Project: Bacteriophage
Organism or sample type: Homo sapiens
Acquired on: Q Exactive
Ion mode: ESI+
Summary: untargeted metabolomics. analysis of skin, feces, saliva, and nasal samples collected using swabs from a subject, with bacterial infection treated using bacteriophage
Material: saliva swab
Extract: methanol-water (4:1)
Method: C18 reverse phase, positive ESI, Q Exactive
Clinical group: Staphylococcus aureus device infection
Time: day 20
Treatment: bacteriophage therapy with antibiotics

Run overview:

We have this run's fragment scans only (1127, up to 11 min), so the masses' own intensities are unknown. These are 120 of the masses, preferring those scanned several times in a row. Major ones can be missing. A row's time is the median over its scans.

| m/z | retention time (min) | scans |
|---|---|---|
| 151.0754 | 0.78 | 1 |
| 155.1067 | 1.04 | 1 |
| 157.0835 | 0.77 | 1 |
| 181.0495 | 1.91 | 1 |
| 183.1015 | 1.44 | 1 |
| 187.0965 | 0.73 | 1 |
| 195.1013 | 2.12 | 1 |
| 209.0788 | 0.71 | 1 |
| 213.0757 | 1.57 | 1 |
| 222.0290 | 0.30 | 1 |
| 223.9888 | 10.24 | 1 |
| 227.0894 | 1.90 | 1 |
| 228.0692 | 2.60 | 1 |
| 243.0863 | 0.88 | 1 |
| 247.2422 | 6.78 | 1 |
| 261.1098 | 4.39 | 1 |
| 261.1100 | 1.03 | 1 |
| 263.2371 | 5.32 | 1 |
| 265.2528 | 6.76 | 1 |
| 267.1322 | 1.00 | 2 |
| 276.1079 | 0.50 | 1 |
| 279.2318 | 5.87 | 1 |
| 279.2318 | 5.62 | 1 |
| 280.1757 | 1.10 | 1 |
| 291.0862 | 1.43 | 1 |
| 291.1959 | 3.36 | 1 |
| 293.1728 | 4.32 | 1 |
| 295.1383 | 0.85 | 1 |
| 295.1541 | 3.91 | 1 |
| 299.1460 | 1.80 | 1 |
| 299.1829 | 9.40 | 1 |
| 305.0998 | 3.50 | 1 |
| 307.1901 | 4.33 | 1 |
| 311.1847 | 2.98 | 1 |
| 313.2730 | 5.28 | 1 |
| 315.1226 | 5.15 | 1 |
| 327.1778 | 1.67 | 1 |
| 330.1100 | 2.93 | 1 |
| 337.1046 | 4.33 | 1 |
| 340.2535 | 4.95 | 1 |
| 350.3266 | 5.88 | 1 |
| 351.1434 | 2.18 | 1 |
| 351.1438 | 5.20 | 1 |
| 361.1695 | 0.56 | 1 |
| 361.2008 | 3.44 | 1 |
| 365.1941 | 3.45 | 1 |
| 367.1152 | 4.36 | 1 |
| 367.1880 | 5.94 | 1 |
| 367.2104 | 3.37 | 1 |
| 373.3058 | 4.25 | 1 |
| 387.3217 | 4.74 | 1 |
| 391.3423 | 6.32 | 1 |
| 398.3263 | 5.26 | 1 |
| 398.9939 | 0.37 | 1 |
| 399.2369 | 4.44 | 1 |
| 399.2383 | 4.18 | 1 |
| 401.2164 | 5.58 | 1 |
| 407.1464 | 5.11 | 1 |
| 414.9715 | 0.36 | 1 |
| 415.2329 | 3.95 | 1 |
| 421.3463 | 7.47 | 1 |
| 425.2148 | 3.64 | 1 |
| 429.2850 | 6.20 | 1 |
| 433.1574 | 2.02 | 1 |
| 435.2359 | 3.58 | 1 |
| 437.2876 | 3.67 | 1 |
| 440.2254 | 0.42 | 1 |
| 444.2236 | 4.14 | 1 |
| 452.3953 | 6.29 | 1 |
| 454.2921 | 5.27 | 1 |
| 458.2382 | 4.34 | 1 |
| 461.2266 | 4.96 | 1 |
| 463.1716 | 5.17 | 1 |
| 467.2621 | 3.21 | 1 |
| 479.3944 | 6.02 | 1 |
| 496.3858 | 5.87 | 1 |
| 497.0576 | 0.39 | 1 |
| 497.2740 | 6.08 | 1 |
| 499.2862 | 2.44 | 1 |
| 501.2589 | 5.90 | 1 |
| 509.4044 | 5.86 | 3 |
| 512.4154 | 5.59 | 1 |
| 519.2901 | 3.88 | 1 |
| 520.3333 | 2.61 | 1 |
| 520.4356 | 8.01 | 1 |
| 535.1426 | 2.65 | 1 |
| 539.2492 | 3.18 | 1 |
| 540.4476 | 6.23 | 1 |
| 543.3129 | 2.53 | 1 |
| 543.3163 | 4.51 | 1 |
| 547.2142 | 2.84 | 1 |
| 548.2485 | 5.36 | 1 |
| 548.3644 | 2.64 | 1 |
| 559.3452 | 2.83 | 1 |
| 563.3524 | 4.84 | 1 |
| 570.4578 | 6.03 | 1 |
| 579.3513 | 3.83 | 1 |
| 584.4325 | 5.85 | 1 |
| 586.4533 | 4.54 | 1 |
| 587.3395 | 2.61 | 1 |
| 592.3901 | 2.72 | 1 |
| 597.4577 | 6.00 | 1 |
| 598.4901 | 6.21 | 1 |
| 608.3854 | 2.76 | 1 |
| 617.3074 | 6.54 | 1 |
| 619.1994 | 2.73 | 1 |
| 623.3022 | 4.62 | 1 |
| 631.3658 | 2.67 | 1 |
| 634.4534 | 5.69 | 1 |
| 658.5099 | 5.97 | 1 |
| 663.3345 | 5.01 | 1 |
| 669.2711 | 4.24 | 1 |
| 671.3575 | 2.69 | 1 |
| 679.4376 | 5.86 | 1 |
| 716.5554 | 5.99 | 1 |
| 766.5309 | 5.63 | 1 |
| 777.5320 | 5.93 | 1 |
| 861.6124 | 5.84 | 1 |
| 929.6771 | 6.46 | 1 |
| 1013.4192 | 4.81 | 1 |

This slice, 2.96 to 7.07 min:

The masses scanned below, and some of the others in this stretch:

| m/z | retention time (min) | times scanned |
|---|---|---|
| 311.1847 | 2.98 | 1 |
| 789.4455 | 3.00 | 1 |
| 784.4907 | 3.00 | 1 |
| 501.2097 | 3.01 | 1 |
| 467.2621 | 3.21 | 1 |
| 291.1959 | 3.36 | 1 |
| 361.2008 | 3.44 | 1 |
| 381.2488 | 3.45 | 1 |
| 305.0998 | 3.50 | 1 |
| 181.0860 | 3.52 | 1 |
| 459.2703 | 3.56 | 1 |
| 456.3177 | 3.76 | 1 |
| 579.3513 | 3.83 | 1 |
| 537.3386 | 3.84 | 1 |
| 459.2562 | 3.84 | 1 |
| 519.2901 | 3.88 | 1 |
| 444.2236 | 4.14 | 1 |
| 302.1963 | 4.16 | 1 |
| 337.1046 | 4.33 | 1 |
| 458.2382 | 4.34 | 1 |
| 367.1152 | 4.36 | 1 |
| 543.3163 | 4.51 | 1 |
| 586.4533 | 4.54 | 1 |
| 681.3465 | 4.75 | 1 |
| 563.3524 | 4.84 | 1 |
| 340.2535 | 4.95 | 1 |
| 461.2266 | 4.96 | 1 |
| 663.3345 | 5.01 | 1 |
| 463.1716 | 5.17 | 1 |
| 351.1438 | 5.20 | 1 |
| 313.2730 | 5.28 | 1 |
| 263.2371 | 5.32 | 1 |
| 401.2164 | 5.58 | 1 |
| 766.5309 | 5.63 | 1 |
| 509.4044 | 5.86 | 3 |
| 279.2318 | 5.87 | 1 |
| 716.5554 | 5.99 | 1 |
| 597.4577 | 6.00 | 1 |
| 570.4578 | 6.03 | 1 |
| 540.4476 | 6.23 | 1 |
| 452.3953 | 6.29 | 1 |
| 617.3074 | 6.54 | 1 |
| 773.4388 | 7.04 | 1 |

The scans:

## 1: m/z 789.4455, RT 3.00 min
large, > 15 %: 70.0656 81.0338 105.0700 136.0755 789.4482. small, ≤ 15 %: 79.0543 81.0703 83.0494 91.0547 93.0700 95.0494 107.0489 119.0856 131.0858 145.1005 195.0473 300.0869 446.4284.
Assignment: Fragments with one fitting formula: 136.0755 C8H10NO+, 131.0858 C10H11+, 119.0856 C9H11+, 107.0489 C7H7O+, 105.0700 C8H9+, 95.0494 C6H7O+, 93.0700 C7H9+, 91.0547 C7H7+, 83.0494 C5H7O+, 81.0703 C6H9+, 81.0338 C5H5O+, 79.0543 C6H7+, 70.0656 C4H8N+.

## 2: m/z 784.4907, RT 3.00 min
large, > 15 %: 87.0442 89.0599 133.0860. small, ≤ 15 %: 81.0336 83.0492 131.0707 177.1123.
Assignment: Likely HO-PEG17-OH, OCCOCCOCCOCCOCCOCCOCCOCCOCCOCCOCCOCCOCCOCCOCCOCCOCCO (C34H70O18, [M+NH4]+). Likely class: Organooxygen compounds.
Assigned peaks:
- 177.1123 = C8H17O4+
- 133.0860 = C6H13O3+
- 131.0707 = C6H11O3+
- 89.0599 = C4H9O2+
- 87.0442 = C4H7O2+
- 81.0336 = C5H5O+
Candidates for C34H70O18 [M+NH4]+, with the chance of each:
- HO-PEG17-OH, OCCOCCOCCOCCOCCOCCOCCOCCOCCOCCOCCOCCOCCOCCOCCOCCOCCO 0.86
- not listed 0.14

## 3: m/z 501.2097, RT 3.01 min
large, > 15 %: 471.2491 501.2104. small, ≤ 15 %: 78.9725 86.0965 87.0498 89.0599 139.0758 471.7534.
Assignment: Tentative composition C25H34NaO9+. This ion alone may not settle the call.

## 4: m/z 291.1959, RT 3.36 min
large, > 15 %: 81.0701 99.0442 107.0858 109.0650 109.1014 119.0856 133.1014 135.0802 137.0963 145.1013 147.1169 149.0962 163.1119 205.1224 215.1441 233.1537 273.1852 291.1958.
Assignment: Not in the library, but it fragments like Normethandrone (CC1(O)CCC2C3CCC4=CC(=O)CCC4C3CCC21C) offset by +1.9793 = +O -CH2. That gives C18H26O3 ([M+H]+). The link is tentative.
Assigned peaks:
- 291.1958 = C18H27O3+ precursor
- 273.1852 = C18H25O2+ (H2O lost)
- 233.1537 = C15H21O2+ (C3H6O lost)
- 215.1441 = C15H19O+ (C3H8O2 lost)
- 163.1119 = C11H15O+
- 149.0962 = C10H13O+
- 147.1169 = C11H15+
- 145.1013 = C11H13+
- 137.0963 = C9H13O+
- 135.0802 = C9H11O+
- 133.1014 = C10H13+
- 119.0856 = C9H11+
- 109.1014 = C8H13+
- 109.0650 = C7H9O+
- 107.0858 = C8H11+
- 81.0701 = C6H9+

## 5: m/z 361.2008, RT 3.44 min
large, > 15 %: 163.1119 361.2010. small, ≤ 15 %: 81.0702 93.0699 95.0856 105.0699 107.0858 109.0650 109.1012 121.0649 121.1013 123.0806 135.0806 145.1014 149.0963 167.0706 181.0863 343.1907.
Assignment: Composition C21H29O5+; not identified further.
Assigned peaks:
- 361.2010 = C21H29O5+ precursor
- 343.1907 = C21H27O4+ (H2O lost)
- 181.0863 = C10H13O3+
- 167.0706 = C9H11O3+
- 163.1119 = C11H15O+
- 149.0963 = C10H13O+
- 145.1014 = C11H13+
- 135.0806 = C9H11O+
- 123.0806 = C8H11O+
- 121.1013 = C9H13+
- 121.0649 = C8H9O+
- 109.1012 = C8H13+
- 109.0650 = C7H9O+
- 107.0858 = C8H11+
- 105.0699 = C8H9+
- 95.0856 = C7H11+
- 93.0699 = C7H9+
- 81.0702 = C6H9+
Candidates, with the chance of each:
- Cortisone, CC12CCC(=O)C=C1CCC1C2C(=O)CC2(C)C1CCC2(O)C(=O)CO as [M+H]+ 0.20
- CC=CC=CC(=O)OC1OC2OC3(C)CCC4C(C)CCC(C1C)C24OO3 as [M+H-H2O]+ 0.05
- not listed 0.75

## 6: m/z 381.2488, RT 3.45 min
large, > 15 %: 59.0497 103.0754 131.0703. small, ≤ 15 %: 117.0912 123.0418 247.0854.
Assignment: Ion C18H37O8+, likely [M+H]+ of C18H36O8; structure open.
Assigned peaks:
- 131.0703 = C6H11O3+
- 117.0912 = C6H13O2+
- 103.0754 = C5H11O2+
- 59.0497 = C3H7O+
Candidates for C18H36O8 [M+H]+, with the chance of each:
- CC(O)COC(C)COC(C)COC(C)COC(C)COC(C)C(=O)O (in silico) 0.18
- CC(O)COC(C)COC(C)COC(C)C(=O)OC(C)COC(C)CO 0.05
- CC(O)COC(C)COC(C)COC(C)COC(C)COCCC(=O)O 0.03
- not listed 0.74

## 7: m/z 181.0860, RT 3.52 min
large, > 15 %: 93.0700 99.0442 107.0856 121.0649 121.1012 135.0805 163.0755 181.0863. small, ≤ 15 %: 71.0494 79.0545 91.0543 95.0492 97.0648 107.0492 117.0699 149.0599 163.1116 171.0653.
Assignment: Level 3: related to the [M+H]+ ion of Phloroglucinol, Oc1cc(O)cc(O)c1, with +C4H6 (+54.0470 Da). Ion C10H13O3+, neutral C10H12O3. The scaffold is a hypothesis.
Assigned peaks:
- 181.0863 = C10H13O3+ precursor
- 163.0755 = C10H11O2+ (H2O lost)
- 135.0805 = C9H11O+ (CH2O2 lost)
- 121.0649 = C8H9O+ (C2H4O2 lost)
- 107.0856 = C8H11+ (C2H2O3 lost)
- 99.0442 = C5H7O2+ (C5H6O lost)
- 71.0494 = C4H7O+

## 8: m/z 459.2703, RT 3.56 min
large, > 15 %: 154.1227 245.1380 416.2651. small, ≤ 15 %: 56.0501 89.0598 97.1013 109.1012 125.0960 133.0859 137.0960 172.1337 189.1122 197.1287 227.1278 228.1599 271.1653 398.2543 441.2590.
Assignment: Ion C22H39N2O8+, likely [M+H]+ of C22H38N2O8; structure open.
Assigned peaks:
- 441.2590 = C22H37N2O7+ (H2O lost)
- 416.2651 = C21H38NO7+ (HNCO lost)
- 398.2543 = C21H36NO6+ (CH3NO2 lost)
- 271.1653 = C13H23N2O4+
- 245.1380 = C12H21O5+
- 228.1599 = C12H22NO3+
- 227.1278 = C12H19O4+
- 197.1287 = C10H17N2O2+
- 189.1122 = C9H17O4+
- 172.1337 = C9H18NO2+
- 154.1227 = C9H16NO+
- 137.0960 = C9H13O+
- 133.0859 = C6H13O3+
- 125.0960 = C8H13O+
- 109.1012 = C8H13+
- 97.1013 = C7H13+
- 89.0598 = C4H9O2+
- 56.0501 = C3H6N+

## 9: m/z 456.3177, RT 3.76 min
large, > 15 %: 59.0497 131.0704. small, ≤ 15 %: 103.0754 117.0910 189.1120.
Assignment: Ion C21H46NO9+, likely [M+NH4]+ of C21H42O9; structure open. A better scan would help confirm this.
Assigned peaks:
- 189.1120 = C9H17O4+
- 131.0704 = C6H11O3+
- 117.0910 = C6H13O2+
- 103.0754 = C5H11O2+
- 59.0497 = C3H7O+
Candidates for C21H42O9 [M+NH4]+, with the chance of each:
- CC(O)COC(C)COC(C)COC(C)COC(C)COC(C)COC(C)C(=O)O (in silico) 0.11
- CC(O)COC(C)COC(C)COC(C)COC(C)COC(C)COCCC(=O)O 0.03
- not listed 0.86

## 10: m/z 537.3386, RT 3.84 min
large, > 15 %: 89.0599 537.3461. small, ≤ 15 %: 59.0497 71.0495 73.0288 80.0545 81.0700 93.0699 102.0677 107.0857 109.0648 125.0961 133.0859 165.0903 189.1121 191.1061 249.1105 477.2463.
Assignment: Fragments with one fitting formula: 133.0859 C6H13O3+, 125.0961 C8H13O+, 109.0648 C7H9O+, 107.0857 C8H11+, 93.0699 C7H9+, 89.0599 C4H9O2+, 81.0700 C6H9+, 73.0288 C3H5O2+, 71.0495 C4H7O+, 59.0497 C3H7O+.

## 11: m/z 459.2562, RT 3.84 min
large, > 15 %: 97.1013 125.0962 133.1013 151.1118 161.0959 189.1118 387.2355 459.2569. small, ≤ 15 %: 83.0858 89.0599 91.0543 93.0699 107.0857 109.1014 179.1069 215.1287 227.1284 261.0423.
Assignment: Tentative formulas, best first: C27H39O4S+, score 0.70; C21H40NaO9+, score 0.14. Under C27H39O4S+: fragment formulas: 387.2355 C24H35O2S+, 227.1284 C12H19O4+, 215.1287 C11H19O4+, 189.1118 C9H17O4+, 179.1069 C11H15O2+, 161.0959 C11H13O+, 151.1118 C10H15O+, 133.1013 C10H13+, 125.0962 C8H13O+, 109.1014 C8H13+, 107.0857 C8H11+, 97.1013 C7H13+, 93.0699 C7H9+, 91.0543 C7H7+, 83.0858 C6H11+.

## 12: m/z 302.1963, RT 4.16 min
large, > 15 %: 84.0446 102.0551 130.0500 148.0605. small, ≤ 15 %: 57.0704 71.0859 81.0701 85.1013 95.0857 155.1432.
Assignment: C15H27NO5, seen as [M+H]+. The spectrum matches Glu-C10:0, N(C(=O)CCCCCCCCC)C(CCC(=O)O)C(=O)O (MSI level 2). Stereochemistry is not determined.
Assigned peaks:
- 155.1432 = C10H19O+
- 148.0605 = C5H10NO4+
- 130.0500 = C5H8NO3+
- 102.0551 = C4H8NO2+
- 95.0857 = C7H11+
- 85.1013 = C6H13+
- 84.0446 = C4H6NO+
- 81.0701 = C6H9+
- 71.0859 = C5H11+
- 57.0704 = C4H9+

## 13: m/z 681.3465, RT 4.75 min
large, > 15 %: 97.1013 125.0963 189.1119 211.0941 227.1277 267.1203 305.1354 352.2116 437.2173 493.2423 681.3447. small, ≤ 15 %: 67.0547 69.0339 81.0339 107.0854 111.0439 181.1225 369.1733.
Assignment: Fragments with one fitting formula: 125.0963 C8H13O+, 111.0439 C6H7O2+, 107.0854 C8H11+, 97.1013 C7H13+, 81.0339 C5H5O+, 69.0339 C4H5O+, 67.0547 C5H7+.

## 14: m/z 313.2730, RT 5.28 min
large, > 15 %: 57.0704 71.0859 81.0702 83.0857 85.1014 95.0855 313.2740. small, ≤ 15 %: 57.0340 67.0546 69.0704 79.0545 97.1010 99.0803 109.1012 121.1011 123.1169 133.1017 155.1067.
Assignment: Probably MG 16:0, C19H38O4, as [M+H-H2O]+.
Assigned peaks:
- 313.2740 = C19H37O3+ precursor
- 155.1067 = C9H15O2+
- 133.1017 = C10H13+
- 123.1169 = C9H15+
- 121.1011 = C9H13+
- 109.1012 = C8H13+
- 99.0803 = C6H11O+
- 97.1010 = C7H13+
- 95.0855 = C7H11+
- 85.1014 = C6H13+
- 83.0857 = C6H11+
- 81.0702 = C6H9+
- 79.0545 = C6H7+
- 71.0859 = C5H11+
- 69.0704 = C5H9+
- 67.0546 = C5H7+
- 57.0704 = C4H9+
- 57.0340 = C3H5O+

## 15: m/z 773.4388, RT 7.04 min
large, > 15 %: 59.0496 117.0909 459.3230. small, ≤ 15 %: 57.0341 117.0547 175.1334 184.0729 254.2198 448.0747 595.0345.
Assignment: Fragments with one fitting formula: 117.0909 C6H13O2+, 117.0547 C5H9O3+, 59.0496 C3H7O+, 57.0341 C3H5O+.

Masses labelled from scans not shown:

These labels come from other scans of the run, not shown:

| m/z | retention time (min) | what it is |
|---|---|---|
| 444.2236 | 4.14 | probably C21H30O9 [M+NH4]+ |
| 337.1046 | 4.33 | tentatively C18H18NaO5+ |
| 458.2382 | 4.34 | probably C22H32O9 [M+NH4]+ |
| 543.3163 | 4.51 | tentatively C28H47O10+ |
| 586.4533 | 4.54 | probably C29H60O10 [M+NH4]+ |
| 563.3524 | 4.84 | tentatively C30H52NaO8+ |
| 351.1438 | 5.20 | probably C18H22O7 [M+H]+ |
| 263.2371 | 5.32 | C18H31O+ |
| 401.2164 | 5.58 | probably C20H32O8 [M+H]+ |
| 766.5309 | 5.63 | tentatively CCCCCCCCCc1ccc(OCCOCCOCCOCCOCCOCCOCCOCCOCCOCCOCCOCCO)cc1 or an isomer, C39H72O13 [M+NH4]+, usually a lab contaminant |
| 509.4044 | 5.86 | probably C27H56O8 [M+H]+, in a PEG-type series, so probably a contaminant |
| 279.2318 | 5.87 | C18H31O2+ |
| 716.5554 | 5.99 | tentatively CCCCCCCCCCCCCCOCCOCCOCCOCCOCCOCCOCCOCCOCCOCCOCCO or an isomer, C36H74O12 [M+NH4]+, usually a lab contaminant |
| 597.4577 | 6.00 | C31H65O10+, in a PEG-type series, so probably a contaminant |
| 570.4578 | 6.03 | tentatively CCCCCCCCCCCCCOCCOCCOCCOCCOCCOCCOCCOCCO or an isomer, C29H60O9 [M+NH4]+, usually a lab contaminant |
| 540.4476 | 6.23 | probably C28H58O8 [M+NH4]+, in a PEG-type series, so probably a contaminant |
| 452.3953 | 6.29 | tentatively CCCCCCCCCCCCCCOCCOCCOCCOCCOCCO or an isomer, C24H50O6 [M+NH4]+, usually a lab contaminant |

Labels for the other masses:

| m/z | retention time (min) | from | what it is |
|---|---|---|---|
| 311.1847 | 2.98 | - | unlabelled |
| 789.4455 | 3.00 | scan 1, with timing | probably [M+Na]+ of the molecule that gives 784.4907 (likely HO-PEG17-OH), usually a lab contaminant |
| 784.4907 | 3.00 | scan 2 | likely HO-PEG17-OH, C34H70O18 [M+NH4]+, usually a lab contaminant |
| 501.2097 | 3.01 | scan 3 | tentatively C25H34NaO9+ |
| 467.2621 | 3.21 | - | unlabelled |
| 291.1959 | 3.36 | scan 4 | probably C18H26O3 [M+H]+ |
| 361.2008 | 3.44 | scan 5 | C21H29O5+ |
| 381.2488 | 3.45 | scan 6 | probably C18H36O8 [M+H]+ |
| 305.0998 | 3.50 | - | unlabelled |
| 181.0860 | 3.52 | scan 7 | probably C10H12O3 [M+H]+ |
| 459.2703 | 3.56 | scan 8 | probably C22H38N2O8 [M+H]+ |
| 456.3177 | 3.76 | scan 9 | probably C21H42O9 [M+NH4]+ |
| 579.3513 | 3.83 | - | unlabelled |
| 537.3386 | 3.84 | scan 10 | unlabelled |
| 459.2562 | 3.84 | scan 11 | unlabelled |
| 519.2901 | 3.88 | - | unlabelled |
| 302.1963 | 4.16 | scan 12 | putatively Glu-C10:0, C15H27NO5 [M+H]+ |
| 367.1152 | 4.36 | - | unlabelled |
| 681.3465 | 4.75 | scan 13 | unlabelled |
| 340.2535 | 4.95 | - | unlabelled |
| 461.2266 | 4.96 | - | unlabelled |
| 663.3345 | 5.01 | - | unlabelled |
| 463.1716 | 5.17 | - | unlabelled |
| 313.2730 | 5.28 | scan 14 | likely MG 16:0, C19H38O4 [M+H-H2O]+ |
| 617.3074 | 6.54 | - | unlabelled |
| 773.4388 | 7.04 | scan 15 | unlabelled |

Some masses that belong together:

- At 3.00 min, 2 masses probably come from one molecule, likely HO-PEG17-OH (C34H70O18), usually a lab contaminant: 784.4907 [M+NH4]+ and 789.4455 [M+Na]+.